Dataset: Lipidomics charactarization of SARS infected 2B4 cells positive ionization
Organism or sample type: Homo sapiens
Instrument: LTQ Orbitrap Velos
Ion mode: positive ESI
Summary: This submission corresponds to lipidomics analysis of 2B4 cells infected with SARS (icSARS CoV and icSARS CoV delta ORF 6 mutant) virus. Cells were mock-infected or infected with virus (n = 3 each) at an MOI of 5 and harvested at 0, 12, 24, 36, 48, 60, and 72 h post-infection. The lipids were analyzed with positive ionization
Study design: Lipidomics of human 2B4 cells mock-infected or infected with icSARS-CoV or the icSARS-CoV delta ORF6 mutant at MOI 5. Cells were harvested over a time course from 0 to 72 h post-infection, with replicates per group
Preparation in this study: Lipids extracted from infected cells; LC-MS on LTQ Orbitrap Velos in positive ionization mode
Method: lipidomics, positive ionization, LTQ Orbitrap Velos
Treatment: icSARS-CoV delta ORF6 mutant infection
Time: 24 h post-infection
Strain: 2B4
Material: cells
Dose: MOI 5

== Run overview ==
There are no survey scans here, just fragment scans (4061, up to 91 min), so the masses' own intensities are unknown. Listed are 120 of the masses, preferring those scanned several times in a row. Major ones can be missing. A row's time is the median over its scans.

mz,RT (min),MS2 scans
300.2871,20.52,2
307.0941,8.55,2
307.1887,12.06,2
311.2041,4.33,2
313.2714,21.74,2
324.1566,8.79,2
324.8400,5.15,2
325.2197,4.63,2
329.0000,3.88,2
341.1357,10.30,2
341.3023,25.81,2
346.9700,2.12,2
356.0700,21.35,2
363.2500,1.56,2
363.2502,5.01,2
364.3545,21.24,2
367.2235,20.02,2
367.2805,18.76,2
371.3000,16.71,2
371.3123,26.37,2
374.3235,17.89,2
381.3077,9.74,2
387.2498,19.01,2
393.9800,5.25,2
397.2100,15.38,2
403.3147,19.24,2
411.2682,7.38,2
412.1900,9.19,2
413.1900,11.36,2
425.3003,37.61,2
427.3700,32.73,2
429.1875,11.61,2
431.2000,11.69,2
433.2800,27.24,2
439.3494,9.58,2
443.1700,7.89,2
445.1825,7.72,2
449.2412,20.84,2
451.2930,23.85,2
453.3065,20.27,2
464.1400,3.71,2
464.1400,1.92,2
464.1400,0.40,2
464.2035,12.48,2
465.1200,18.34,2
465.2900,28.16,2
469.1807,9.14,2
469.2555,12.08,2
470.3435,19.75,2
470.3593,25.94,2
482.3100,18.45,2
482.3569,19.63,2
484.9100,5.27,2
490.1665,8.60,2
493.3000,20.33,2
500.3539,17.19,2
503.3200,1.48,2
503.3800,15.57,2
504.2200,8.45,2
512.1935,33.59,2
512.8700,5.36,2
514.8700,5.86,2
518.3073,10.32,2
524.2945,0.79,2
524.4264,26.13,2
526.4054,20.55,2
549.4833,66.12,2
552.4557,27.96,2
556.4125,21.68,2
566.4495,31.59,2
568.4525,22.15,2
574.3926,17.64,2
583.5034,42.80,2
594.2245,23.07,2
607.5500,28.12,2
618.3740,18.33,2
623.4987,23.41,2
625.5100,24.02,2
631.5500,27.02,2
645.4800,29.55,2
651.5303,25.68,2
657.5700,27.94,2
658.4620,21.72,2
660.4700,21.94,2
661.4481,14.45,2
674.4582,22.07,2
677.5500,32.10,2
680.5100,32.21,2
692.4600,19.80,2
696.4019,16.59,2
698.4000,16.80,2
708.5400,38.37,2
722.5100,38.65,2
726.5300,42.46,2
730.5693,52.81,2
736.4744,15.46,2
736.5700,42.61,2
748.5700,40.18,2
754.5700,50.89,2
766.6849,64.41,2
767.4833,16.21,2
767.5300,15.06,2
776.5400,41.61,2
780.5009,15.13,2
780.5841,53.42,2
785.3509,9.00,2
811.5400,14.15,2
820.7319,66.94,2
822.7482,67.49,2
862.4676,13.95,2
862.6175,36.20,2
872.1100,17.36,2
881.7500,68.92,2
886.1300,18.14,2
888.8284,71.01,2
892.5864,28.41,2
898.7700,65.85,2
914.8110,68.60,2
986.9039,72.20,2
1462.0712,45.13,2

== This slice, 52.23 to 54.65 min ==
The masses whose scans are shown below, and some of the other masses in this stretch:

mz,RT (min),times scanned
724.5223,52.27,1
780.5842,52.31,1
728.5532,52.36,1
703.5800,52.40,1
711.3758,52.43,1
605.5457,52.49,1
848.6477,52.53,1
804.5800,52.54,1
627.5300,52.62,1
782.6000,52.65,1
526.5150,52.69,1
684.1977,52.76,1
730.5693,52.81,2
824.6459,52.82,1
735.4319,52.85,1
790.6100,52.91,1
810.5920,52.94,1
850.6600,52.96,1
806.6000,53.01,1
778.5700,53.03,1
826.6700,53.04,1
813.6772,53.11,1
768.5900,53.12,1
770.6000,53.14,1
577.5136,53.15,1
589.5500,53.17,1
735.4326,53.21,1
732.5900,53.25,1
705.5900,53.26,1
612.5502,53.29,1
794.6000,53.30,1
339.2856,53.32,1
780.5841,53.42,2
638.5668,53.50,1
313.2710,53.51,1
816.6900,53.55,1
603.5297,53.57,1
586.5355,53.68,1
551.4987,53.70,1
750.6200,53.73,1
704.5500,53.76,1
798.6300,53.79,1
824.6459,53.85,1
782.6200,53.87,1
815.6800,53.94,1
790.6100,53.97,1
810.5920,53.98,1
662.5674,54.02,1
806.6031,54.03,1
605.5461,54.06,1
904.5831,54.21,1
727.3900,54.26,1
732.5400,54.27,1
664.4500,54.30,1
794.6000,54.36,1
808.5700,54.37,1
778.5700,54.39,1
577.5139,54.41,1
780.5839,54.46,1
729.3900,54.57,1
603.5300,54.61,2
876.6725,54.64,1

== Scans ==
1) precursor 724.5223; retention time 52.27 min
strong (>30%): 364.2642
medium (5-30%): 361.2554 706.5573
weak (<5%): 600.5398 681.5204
Best ion formula, uncertain: C39H76NNaO7P+. Another ion of the same compound would help confirm this.

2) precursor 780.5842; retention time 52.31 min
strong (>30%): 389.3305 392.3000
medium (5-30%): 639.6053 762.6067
Best ion formula, uncertain: C45H83NO7P+. A better scan would help confirm this.

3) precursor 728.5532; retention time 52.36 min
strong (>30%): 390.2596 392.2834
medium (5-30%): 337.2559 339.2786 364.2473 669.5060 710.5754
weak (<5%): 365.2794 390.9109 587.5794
Best ion formula, uncertain: C41H79NO7P+. Estimated probability 0.58.
Fragment ions:
  365.2794 C19H42O4P+
  390.2596 C23H36NO4+

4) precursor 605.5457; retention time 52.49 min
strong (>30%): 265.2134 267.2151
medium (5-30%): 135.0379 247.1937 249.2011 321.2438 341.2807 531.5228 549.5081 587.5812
Composition C39H73O4+; not identified further. A better scan would help confirm this.

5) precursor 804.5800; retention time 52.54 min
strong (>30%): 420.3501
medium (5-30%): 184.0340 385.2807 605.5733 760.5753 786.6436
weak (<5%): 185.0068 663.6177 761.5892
Best ion formula, uncertain: C47H83NO7P+. A better scan would help confirm this. Estimated probability 0.83.

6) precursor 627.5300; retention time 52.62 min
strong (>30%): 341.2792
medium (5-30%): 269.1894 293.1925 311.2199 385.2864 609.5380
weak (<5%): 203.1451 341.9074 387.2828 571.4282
Best ion formula, uncertain: C41H71O4+. A better scan would help confirm this. Much of the strong signal is not assigned to this ion.

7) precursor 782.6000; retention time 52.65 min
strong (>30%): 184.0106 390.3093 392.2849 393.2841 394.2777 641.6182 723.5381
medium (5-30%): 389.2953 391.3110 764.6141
Best ion formula, uncertain: C45H85NO7P+.

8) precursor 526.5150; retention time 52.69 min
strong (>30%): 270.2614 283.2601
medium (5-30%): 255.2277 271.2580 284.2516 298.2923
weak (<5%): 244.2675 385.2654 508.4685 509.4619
Composition C33H68NO3+; not identified further. A better scan would help confirm this.

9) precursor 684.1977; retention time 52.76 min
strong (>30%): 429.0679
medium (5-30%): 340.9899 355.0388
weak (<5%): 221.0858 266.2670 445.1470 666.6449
Likely siloxane background ion. A better scan would help confirm this. Estimated probability 0.93.

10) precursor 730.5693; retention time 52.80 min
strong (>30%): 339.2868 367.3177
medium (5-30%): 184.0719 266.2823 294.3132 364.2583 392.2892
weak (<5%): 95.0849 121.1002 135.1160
Composition C41H81NO7P+; not identified further. Estimated probability 0.99.
Fragment ions:
  95.0849 C7H11+
  121.1002 C9H13+
  135.1160 C10H15+
  184.0719 C5H15NO4P+
  266.2823 C18H36N+
  294.3132 C20H40N+
  339.2868 C21H39O3+
  364.2583 C18H39NO4P+
  367.3177 C23H43O3+
  392.2892 C20H43NO4P+

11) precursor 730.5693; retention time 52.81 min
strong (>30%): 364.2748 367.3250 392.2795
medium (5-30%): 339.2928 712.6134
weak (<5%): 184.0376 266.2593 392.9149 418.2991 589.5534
Best ion formula, uncertain: C41H81NO7P+. Estimated probability 0.82. Likely class: Glycerophospholipids. A better scan would help confirm this.

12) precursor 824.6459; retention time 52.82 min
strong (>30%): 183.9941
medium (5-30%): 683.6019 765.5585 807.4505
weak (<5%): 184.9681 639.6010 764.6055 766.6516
Best ion formula, uncertain: C48H91NO7P+. A better scan would help confirm this. Estimated probability 0.80.

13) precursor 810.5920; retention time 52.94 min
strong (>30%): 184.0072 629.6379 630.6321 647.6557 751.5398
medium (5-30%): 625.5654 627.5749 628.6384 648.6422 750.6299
Best ion formula, uncertain: C46H85NO8P+. A better scan would help confirm this.

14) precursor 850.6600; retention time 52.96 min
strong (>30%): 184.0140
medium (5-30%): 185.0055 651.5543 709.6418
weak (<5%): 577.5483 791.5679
Tentatively the lipid PC 42:3 (C50H94NO8P, [M+H-H2O]+). A better scan would help confirm this. Estimated probability 0.60.
Fragment ions:
  184.0140 C7H7NO3P+
  709.6418 C48H85O3+

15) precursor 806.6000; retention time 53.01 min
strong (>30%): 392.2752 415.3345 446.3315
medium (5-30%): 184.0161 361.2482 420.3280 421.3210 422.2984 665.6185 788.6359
Best ion formula, uncertain: C47H85NO7P+. Estimated probability 0.58. Likely class: Glycerophospholipids.
Fragment ions:
  361.2482 C19H38O4P+
  392.2752 C23H38NO4+
  415.3345 C31H43+
  422.2984 C21H45NO5P+
  665.6185 C46H81O2+

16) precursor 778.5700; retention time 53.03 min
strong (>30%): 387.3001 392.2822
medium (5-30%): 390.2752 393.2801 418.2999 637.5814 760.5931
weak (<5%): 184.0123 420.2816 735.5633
Best ion formula, uncertain: C45H81NO7P+. Estimated probability 0.65.
Fragment ions:
  387.3001 C22H44O3P+
  735.5633 C44H80O6P+ loss of HNCO

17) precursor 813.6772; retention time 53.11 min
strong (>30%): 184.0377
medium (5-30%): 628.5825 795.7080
Best ion formula, uncertain: C47H94N2O6P+. A better scan would help confirm this. Estimated probability 0.69.
Fragment ions:
  184.0377 C11H6NO2+

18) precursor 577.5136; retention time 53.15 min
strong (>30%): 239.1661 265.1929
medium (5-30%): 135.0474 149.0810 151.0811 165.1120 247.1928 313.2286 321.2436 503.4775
Best ion formula, uncertain: C37H69O4+. A better scan would help confirm this.

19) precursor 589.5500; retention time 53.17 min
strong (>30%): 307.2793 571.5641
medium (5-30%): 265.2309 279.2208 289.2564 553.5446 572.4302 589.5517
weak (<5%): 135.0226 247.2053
Composition C39H73O3+; not identified further. A better scan would help confirm this. Much of the strong signal is not assigned to this ion.

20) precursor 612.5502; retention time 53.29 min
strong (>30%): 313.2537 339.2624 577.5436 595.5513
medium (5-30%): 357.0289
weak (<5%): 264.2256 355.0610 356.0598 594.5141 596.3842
Composition C37H74NO5+; not identified further. A better scan would help confirm this.

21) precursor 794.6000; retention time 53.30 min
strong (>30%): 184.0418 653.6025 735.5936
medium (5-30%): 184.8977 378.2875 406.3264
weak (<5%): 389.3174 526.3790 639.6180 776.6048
Best ion formula, uncertain: C46H85NO7P+.

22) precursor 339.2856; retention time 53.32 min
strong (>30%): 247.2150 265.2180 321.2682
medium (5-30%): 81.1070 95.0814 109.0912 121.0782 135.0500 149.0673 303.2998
Best ion formula, uncertain: C21H39O3+. A better scan would help confirm this. Much of the strong signal is not assigned to this ion.

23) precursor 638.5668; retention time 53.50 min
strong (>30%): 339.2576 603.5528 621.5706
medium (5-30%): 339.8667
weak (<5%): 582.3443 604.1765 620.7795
Best ion formula, uncertain: C39H76NO5+. A better scan would help confirm this.

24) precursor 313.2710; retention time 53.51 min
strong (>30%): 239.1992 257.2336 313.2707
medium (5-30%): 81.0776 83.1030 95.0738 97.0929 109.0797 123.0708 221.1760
Best ion formula, uncertain: C19H37O3+. A better scan would help confirm this. Much of the strong signal is not assigned to this ion.

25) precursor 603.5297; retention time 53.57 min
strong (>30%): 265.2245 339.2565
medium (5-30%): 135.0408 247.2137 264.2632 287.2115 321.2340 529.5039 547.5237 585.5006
Best ion formula, uncertain: C39H71O4+. Much of the strong signal is not assigned to this ion.

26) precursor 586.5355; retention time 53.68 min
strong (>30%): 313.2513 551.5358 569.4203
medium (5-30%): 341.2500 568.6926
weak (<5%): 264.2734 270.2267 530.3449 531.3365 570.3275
Best ion formula, uncertain: C35H72NO5+. Much of the strong signal is not assigned to this ion.

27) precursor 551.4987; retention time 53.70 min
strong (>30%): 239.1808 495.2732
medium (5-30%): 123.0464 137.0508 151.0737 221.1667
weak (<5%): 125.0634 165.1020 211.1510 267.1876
Composition C35H67O4+; not identified further. A better scan would help confirm this.

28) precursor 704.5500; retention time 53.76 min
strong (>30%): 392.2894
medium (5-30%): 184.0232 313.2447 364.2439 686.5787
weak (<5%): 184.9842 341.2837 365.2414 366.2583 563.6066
Likely formula C39H78NO7P ([M+H]+, ion C39H79NO7P+). A better scan would help confirm this. Estimated probability 0.73.
Fragment ions:
  392.2894 C20H43NO4P+

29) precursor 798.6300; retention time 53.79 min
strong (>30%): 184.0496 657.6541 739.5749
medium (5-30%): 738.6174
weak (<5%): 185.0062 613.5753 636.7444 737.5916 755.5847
Best ion formula, uncertain: C46H89NO7P+. A better scan would help confirm this.

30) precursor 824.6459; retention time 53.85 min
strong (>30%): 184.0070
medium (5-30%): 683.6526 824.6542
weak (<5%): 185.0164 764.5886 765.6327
Best ion formula, uncertain: C48H91NO7P+. A better scan would help confirm this.

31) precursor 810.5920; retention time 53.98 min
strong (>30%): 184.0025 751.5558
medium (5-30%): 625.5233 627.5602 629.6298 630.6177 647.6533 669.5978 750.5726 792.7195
Tentatively the lipid PC 38:4 (C46H84NO8P, [M+H]+). A better scan would help confirm this. Estimated probability 0.57.
Fragment ions:
  750.5726 C44H81NO6P+ loss of C2H4O2
  751.5558 C44H80O7P+ loss of C2H5NO

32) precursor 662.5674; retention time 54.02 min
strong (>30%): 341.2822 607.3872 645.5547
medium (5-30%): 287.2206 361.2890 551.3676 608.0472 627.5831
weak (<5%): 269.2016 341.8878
Best ion formula, uncertain: C41H76NO5+. A better scan would help confirm this. Much of the strong signal is not assigned to this ion.

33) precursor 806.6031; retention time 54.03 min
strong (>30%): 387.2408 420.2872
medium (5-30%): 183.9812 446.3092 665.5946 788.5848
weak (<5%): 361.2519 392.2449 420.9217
Best ion formula, uncertain: C47H85NO7P+. A better scan would help confirm this. Estimated probability 0.80.
Fragment ions:
  420.2872 C28H38NO2+
  665.5946 C42H82O3P+

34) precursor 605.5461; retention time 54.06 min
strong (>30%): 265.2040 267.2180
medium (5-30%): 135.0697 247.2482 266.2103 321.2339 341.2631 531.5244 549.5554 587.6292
Best ion formula, uncertain: C39H73O4+. A better scan would help confirm this.

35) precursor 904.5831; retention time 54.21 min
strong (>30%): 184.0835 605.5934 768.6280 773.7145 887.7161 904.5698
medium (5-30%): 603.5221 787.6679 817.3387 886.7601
Best ion formula, uncertain: C47H87NO13P+. Much of the strong signal is not assigned to this ion.

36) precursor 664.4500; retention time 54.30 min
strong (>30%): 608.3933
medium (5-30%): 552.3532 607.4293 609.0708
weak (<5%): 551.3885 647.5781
Best ion formula, uncertain: C42H64O4P+. The selected precursor is its M+1 isotope peak. Estimated probability 0.58.

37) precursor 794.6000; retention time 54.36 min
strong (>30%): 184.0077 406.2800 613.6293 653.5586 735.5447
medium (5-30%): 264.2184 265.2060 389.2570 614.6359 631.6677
Composition C46H85NO7P+; not identified further. A better scan would help confirm this.

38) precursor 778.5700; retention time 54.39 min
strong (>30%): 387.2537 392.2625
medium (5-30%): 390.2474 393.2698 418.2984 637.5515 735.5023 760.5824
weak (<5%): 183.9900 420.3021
Best ion formula, uncertain: C45H81NO7P+. A better scan would help confirm this.

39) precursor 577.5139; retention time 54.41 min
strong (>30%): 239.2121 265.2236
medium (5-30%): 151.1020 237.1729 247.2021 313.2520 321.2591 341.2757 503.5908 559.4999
Best ion formula, uncertain: C37H69O4+. A better scan would help confirm this.

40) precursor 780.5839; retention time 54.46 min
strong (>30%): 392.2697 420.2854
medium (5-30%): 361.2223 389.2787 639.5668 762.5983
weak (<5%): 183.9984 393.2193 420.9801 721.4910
Best ion formula, uncertain: C45H83NO7P+. A better scan would help confirm this. Estimated probability 0.70.
Fragment ions:
  361.2223 C21H31NO4+•
  389.2787 C21H42O4P+
  639.5668 C43H75O3+

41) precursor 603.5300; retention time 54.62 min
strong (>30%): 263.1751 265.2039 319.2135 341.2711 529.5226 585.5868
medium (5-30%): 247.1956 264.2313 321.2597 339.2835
Best ion formula, uncertain: C39H71O4+.

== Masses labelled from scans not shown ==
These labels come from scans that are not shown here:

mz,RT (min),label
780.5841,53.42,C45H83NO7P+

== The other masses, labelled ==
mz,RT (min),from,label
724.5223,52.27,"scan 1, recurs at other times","tentatively C39H76NNaO7P+ (perhaps background, or a peak's tail)"
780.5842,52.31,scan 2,tentatively C45H83NO7P+
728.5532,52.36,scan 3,tentatively C41H79NO7P+
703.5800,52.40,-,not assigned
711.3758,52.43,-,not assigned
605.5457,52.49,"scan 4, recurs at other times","probably C39H73O4+ (perhaps background, or a peak's tail)"
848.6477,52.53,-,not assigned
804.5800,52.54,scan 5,tentatively C47H83NO7P+
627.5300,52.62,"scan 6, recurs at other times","tentatively C41H71O4+ (the spectrum may be mixed) (perhaps background, or a peak's tail)"
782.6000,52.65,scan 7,tentatively C45H85NO7P+
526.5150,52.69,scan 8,probably C33H68NO3+
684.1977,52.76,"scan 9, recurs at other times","probably a siloxane background ion (perhaps background, or a peak's tail)"
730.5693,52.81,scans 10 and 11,C41H81NO7P+
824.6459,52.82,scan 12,tentatively C48H91NO7P+
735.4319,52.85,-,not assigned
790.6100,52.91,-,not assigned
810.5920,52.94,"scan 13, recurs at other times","tentatively C46H85NO8P+ (perhaps background, or a peak's tail)"
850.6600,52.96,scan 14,"tentatively PC 42:3, C50H94NO8P [M+H-H2O]+"
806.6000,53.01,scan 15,tentatively C47H85NO7P+
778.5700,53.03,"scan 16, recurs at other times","tentatively C45H81NO7P+ (perhaps background, or a peak's tail)"
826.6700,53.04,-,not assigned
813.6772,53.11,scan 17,tentatively C47H94N2O6P+
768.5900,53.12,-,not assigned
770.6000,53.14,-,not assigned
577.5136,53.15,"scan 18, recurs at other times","tentatively C37H69O4+ (perhaps background, or a peak's tail)"
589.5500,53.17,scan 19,probably C39H73O3+ (the spectrum may be mixed)
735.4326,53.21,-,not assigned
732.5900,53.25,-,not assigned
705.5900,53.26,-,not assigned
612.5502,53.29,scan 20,probably C37H74NO5+
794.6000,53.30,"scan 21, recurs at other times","tentatively C46H85NO7P+ (perhaps background, or a peak's tail)"
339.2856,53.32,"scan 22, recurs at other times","tentatively C21H39O3+ (the spectrum may be mixed) (perhaps background, or a peak's tail)"
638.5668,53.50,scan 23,tentatively C39H76NO5+
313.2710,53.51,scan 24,tentatively C19H37O3+ (the spectrum may be mixed)
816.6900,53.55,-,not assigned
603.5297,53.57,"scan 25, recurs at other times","tentatively C39H71O4+ (the spectrum may be mixed) (perhaps background, or a peak's tail)"
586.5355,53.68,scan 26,tentatively C35H72NO5+ (the spectrum may be mixed)
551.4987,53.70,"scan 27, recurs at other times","probably C35H67O4+ (perhaps background, or a peak's tail)"
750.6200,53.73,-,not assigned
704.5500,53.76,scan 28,probably C39H78NO7P [M+H]+
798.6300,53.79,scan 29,tentatively C46H89NO7P+
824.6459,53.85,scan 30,tentatively C48H91NO7P+
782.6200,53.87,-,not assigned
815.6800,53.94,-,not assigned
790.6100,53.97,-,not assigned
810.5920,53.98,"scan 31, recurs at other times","tentatively PC 38:4, C46H84NO8P [M+H]+ (perhaps background, or a peak's tail)"
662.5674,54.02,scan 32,tentatively C41H76NO5+ (the spectrum may be mixed)
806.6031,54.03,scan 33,tentatively C47H85NO7P+
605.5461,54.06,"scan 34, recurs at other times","tentatively C39H73O4+ (perhaps background, or a peak's tail)"
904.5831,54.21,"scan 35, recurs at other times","tentatively C47H87NO13P+ (the spectrum may be mixed) (perhaps background, or a peak's tail)"
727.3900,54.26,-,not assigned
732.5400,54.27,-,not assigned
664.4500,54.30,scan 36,perhaps an isotope peak of C42H64O4P+
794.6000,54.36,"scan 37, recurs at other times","probably C46H85NO7P+ (perhaps background, or a peak's tail)"
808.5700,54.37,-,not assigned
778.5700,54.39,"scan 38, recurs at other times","tentatively C45H81NO7P+ (perhaps background, or a peak's tail)"
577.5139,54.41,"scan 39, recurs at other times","tentatively C37H69O4+ (perhaps background, or a peak's tail)"
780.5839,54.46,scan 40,tentatively C45H83NO7P+
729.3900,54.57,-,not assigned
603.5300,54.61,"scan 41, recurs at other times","tentatively C39H71O4+ (perhaps background, or a peak's tail)"
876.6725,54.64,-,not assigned